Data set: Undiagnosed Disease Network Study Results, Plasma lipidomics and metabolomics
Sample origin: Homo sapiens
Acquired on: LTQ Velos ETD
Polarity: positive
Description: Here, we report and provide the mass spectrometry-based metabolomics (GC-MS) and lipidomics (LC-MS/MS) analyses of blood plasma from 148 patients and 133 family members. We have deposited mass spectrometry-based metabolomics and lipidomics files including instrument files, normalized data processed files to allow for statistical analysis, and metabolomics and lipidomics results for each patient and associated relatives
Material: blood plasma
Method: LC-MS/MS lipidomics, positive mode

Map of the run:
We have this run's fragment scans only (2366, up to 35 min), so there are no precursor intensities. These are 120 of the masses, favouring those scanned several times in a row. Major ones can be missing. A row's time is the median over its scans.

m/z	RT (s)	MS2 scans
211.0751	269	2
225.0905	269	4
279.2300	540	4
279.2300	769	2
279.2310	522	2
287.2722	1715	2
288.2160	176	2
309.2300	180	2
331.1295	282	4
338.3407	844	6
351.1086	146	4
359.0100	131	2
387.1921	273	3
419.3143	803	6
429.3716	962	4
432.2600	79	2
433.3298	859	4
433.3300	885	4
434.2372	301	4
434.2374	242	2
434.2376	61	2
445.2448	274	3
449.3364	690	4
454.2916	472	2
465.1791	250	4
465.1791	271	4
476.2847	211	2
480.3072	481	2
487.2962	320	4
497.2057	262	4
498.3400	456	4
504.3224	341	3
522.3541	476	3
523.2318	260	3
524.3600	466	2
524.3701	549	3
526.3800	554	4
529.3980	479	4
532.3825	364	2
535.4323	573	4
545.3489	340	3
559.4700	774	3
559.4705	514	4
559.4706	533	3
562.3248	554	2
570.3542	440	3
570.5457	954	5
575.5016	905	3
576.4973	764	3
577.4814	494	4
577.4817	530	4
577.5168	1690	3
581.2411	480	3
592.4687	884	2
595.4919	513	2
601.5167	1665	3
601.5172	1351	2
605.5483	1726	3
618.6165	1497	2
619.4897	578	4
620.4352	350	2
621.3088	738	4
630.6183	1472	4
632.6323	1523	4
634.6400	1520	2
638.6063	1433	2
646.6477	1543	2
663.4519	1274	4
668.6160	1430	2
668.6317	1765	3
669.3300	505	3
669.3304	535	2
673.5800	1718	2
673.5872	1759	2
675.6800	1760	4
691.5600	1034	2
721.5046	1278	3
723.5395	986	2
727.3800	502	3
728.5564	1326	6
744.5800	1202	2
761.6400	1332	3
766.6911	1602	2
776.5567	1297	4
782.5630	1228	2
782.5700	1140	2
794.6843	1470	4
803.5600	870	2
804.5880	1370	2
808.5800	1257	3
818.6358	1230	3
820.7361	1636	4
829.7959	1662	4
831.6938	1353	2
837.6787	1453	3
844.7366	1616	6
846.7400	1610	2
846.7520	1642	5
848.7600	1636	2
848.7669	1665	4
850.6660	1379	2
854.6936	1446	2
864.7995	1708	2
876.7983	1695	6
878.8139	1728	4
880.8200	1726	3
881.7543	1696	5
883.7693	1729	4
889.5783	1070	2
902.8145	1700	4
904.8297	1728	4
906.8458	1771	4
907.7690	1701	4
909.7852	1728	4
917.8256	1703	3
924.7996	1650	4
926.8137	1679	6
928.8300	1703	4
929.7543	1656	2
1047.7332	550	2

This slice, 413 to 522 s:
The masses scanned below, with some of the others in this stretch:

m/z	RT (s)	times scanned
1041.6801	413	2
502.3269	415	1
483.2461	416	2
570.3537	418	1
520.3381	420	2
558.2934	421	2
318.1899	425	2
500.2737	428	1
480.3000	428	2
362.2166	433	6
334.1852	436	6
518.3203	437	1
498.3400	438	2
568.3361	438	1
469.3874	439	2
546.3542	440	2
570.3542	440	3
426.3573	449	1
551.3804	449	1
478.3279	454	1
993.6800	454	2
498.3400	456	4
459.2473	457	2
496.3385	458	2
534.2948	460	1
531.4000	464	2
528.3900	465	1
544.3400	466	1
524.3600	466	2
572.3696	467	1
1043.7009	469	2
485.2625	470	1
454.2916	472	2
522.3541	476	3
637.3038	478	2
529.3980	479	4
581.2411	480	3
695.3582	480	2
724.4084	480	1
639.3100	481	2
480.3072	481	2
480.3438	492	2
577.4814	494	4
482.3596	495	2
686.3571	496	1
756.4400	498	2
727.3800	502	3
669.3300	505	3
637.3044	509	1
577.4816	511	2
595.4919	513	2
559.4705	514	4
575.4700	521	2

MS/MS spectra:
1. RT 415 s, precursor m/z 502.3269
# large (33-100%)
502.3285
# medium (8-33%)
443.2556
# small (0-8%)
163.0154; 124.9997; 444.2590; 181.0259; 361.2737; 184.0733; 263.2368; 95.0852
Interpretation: Tentative composition C26H49NO6P+.

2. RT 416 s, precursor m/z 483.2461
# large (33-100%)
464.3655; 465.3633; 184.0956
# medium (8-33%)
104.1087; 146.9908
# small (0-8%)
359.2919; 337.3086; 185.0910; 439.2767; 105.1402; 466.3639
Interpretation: Tentative composition C23H41NaO7P+. This ion alone may not settle the call.

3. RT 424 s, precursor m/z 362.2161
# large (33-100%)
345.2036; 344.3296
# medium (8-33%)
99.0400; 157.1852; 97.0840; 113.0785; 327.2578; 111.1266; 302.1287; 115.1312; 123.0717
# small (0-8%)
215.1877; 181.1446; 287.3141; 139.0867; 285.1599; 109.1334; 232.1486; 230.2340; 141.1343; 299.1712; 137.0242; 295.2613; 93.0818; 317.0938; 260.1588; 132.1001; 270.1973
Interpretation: The ion is C17H32NO7+. A better scan would help confirm this.

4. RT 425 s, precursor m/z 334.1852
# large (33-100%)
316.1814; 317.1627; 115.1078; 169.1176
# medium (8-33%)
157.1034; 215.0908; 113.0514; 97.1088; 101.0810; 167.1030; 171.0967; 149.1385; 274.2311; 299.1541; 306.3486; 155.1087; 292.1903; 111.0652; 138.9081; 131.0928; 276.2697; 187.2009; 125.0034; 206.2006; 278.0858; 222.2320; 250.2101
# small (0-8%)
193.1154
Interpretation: The ion is C15H28NO7+. A better scan would help confirm this.

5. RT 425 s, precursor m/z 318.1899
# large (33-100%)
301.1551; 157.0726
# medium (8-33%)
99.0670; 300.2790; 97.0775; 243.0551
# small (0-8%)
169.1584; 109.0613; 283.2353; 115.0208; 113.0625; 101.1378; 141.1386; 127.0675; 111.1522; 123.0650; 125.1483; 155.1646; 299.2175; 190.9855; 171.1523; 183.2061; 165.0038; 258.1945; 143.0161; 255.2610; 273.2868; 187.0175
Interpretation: The ion is C15H28NO6+. A better scan would help confirm this. Some main peaks are unassigned, so the spectrum may be mixed.

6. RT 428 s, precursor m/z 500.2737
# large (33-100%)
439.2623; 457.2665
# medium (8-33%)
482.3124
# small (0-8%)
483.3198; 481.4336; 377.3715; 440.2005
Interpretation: The ion is C23H44NNaO7P+. This ion alone may not settle the call.

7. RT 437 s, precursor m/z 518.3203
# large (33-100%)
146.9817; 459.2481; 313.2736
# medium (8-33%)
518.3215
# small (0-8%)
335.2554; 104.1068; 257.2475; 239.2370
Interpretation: A weak lead: LPC 16:0, C24H50NO7P, [M+Na]+.

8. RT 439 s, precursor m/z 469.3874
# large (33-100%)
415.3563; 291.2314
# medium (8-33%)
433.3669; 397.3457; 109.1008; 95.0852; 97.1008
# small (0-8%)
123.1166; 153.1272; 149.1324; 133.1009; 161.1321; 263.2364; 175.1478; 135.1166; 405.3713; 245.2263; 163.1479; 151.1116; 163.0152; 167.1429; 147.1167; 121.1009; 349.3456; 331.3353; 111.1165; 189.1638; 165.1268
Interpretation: Ion C28H53O5+, likely [M+H]+ of C28H52O5; structure open.

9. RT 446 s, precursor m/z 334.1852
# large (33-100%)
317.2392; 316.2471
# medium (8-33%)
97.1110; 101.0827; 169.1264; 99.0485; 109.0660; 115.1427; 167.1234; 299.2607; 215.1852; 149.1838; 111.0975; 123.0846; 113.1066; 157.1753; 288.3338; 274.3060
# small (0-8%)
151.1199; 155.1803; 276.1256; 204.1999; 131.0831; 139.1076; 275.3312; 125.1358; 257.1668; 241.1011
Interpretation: The ion is C15H28NO7+. A better scan would help confirm this.

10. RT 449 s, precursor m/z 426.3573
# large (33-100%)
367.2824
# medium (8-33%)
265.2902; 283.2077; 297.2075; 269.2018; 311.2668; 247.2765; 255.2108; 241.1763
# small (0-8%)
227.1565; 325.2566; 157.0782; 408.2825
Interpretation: The ion is C25H48NO4+. A better scan would help confirm this.

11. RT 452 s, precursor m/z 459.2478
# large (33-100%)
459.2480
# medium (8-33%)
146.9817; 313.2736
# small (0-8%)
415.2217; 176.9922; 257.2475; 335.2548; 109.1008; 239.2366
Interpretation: [M+Na]+ of C21H41O7P; a weak lead is C=COP(=O)(O)OCC(O)COC(=O)CCCCCCCCCCCCCCC or something close to it. Likely class: Glycerophospholipids.
Ranked candidates for C21H41O7P [M+Na]+:
  0.25 C=COP(=O)(O)OCC(O)COC(=O)CCCCCCCCCCCCCCC
  0.10 CCCCCCCCCCCCCCCC(=O)OCC(O)COP1(=O)OCCO1 (in silico)
  0.65 other

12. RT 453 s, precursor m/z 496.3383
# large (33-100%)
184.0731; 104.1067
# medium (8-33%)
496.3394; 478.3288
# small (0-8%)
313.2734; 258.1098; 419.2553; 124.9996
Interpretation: [M+H]+ of LPC 16:0, C24H50NO7P (rule-based lipid annotation). The spectrum gives chain length, not branching or attachment site.

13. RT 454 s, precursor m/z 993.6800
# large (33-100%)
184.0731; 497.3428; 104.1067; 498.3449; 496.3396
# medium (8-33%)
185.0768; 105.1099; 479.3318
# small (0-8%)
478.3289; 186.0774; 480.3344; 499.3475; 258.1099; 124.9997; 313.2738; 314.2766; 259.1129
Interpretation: Tentative composition C48H101N2O14P2+. What was isolated is the M+2 isotope of that ion.

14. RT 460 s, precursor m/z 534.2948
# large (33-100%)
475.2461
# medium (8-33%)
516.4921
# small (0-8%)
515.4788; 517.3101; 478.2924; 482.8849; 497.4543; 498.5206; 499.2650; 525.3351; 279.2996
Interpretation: Comes out with scan 12, and together they fit one molecule, C24H50NO7P, as [M+H]+ there and [M+K]+ here. Probably LPC 16:0, C24H50NO7P, as [M+K]+. A better scan would help confirm this.

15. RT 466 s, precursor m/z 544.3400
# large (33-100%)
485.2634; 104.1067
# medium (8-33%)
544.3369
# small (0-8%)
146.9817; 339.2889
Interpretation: Probably LPC 20:4, C28H50NO7P, as [M+H]+.

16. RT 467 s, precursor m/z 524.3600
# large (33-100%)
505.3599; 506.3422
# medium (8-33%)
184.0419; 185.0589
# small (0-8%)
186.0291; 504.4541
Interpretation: Tentative composition C26H53NO7P+. What was isolated is the M+2 isotope of that ion.

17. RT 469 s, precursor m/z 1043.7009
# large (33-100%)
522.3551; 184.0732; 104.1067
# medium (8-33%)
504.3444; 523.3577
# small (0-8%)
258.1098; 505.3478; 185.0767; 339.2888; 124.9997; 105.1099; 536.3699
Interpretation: The ion is C52H105N2O14P2+. Likely class: Glycerophospholipids.

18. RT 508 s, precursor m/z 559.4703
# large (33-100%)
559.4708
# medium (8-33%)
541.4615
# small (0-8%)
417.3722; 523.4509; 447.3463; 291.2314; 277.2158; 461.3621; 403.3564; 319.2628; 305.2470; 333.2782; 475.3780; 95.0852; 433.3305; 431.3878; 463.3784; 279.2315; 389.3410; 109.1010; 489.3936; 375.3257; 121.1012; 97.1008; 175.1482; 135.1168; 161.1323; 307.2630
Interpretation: The ion is C36H63O4+. Likely class: Fatty Acyls.

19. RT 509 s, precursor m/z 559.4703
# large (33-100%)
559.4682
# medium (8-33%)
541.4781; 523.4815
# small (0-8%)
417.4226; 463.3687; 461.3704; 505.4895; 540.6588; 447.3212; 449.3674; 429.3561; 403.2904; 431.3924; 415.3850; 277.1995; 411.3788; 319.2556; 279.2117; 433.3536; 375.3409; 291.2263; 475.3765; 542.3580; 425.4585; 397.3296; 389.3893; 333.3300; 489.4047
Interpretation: The ion is C36H63O4+. A better scan would help confirm this.

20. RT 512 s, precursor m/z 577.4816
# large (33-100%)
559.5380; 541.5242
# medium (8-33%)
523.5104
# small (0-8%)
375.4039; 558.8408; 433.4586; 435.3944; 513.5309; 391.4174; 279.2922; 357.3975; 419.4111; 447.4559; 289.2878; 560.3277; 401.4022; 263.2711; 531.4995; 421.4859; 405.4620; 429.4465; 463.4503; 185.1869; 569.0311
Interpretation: The ion is C36H65O5+. A better scan would help confirm this. Some main peaks are unassigned, so the spectrum may be mixed.

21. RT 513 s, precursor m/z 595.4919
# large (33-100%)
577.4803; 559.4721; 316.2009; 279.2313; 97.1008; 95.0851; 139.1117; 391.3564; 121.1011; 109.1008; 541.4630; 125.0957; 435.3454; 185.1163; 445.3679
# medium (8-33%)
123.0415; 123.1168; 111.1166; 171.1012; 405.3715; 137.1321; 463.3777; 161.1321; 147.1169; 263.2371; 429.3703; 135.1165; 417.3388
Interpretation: The ion is C36H67O6+. This ion alone may not settle the call.

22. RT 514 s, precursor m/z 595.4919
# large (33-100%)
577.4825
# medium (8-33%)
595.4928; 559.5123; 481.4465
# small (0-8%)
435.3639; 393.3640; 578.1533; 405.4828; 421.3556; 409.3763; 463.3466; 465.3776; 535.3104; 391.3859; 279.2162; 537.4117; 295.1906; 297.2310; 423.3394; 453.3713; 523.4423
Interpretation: Tentative composition C36H67O6+. This ion alone may not settle the call.

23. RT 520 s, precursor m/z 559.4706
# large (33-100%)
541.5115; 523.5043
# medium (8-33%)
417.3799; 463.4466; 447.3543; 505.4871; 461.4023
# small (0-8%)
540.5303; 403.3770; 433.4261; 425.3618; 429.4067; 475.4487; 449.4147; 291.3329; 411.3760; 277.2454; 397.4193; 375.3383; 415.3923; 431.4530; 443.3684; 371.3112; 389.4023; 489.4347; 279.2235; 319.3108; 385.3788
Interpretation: The ion is C36H63O4+. A better scan would help confirm this.

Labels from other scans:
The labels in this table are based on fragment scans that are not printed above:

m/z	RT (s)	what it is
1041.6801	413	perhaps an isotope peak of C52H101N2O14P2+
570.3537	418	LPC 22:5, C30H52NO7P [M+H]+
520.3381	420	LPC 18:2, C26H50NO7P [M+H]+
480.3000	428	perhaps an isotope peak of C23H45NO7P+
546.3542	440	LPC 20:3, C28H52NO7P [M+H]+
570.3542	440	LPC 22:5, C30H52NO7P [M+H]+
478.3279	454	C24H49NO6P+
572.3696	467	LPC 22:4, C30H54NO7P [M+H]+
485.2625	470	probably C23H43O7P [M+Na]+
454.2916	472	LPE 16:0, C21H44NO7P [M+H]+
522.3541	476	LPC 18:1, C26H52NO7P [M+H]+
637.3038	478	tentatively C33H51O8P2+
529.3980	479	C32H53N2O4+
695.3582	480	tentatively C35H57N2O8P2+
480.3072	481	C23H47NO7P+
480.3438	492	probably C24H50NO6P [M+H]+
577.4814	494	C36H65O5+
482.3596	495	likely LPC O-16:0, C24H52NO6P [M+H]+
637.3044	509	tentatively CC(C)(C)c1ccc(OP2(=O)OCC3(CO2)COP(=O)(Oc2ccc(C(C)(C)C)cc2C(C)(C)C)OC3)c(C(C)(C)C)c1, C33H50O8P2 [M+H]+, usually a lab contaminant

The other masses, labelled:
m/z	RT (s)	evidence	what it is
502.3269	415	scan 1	tentatively C26H49NO6P+
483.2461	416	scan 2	tentatively C23H41NaO7P+
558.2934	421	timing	probably [M+K]+ of the molecule that gives 520.3381 (LPC 18:2)
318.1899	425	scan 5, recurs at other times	probably C15H28NO6+ (the spectrum may be mixed) (perhaps background, or a peak's tail)
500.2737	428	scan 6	probably C23H44NNaO7P+
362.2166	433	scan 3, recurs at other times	probably C17H32NO7+ (perhaps background, or a peak's tail)
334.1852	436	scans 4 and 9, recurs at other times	probably C15H28NO7+ (perhaps background, or a peak's tail)
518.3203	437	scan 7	tentatively LPC 16:0, C24H50NO7P [M+Na]+
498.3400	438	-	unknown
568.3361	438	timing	probably [M+Na]+ of the molecule that gives 546.3542 (LPC 20:3)
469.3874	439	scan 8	probably C28H52O5 [M+H]+
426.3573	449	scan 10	probably C25H48NO4+
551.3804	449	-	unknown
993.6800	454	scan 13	perhaps an isotope peak of C48H101N2O14P2+
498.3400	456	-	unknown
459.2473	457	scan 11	tentatively C=COP(=O)(O)OCC(O)COC(=O)CCCCCCCCCCCCCCC or an isomer, C21H41O7P [M+Na]+
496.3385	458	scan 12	LPC 16:0, C24H50NO7P [M+H]+
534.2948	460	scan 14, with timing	probably [M+K]+ of the molecule that gives 496.3385 (LPC 16:0)
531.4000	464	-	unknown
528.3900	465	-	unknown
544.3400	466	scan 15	likely LPC 20:4, C28H50NO7P [M+H]+
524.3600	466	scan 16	perhaps an isotope peak of C26H53NO7P+
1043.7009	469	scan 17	C52H105N2O14P2+
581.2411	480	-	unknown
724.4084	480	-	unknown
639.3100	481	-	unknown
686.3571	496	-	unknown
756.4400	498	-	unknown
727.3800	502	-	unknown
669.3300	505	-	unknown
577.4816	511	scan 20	probably C36H65O5+ (the spectrum may be mixed)
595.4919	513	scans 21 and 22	probably C36H67O6+
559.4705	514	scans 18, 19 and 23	C36H63O4+
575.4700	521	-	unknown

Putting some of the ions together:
- At 420 s, 2 masses probably come from one molecule, LPC 18:2 (C26H50NO7P): 520.3381 [M+H]+ and 558.2934 [M+K]+.
- At 440 s, 2 masses probably come from one molecule, LPC 20:3 (C28H52NO7P): 546.3542 [M+H]+ and 568.3361 [M+Na]+.
- At 458 s, 2 masses probably come from one molecule, LPC 16:0 (C24H50NO7P): 496.3385 [M+H]+ and 534.2948 [M+K]+.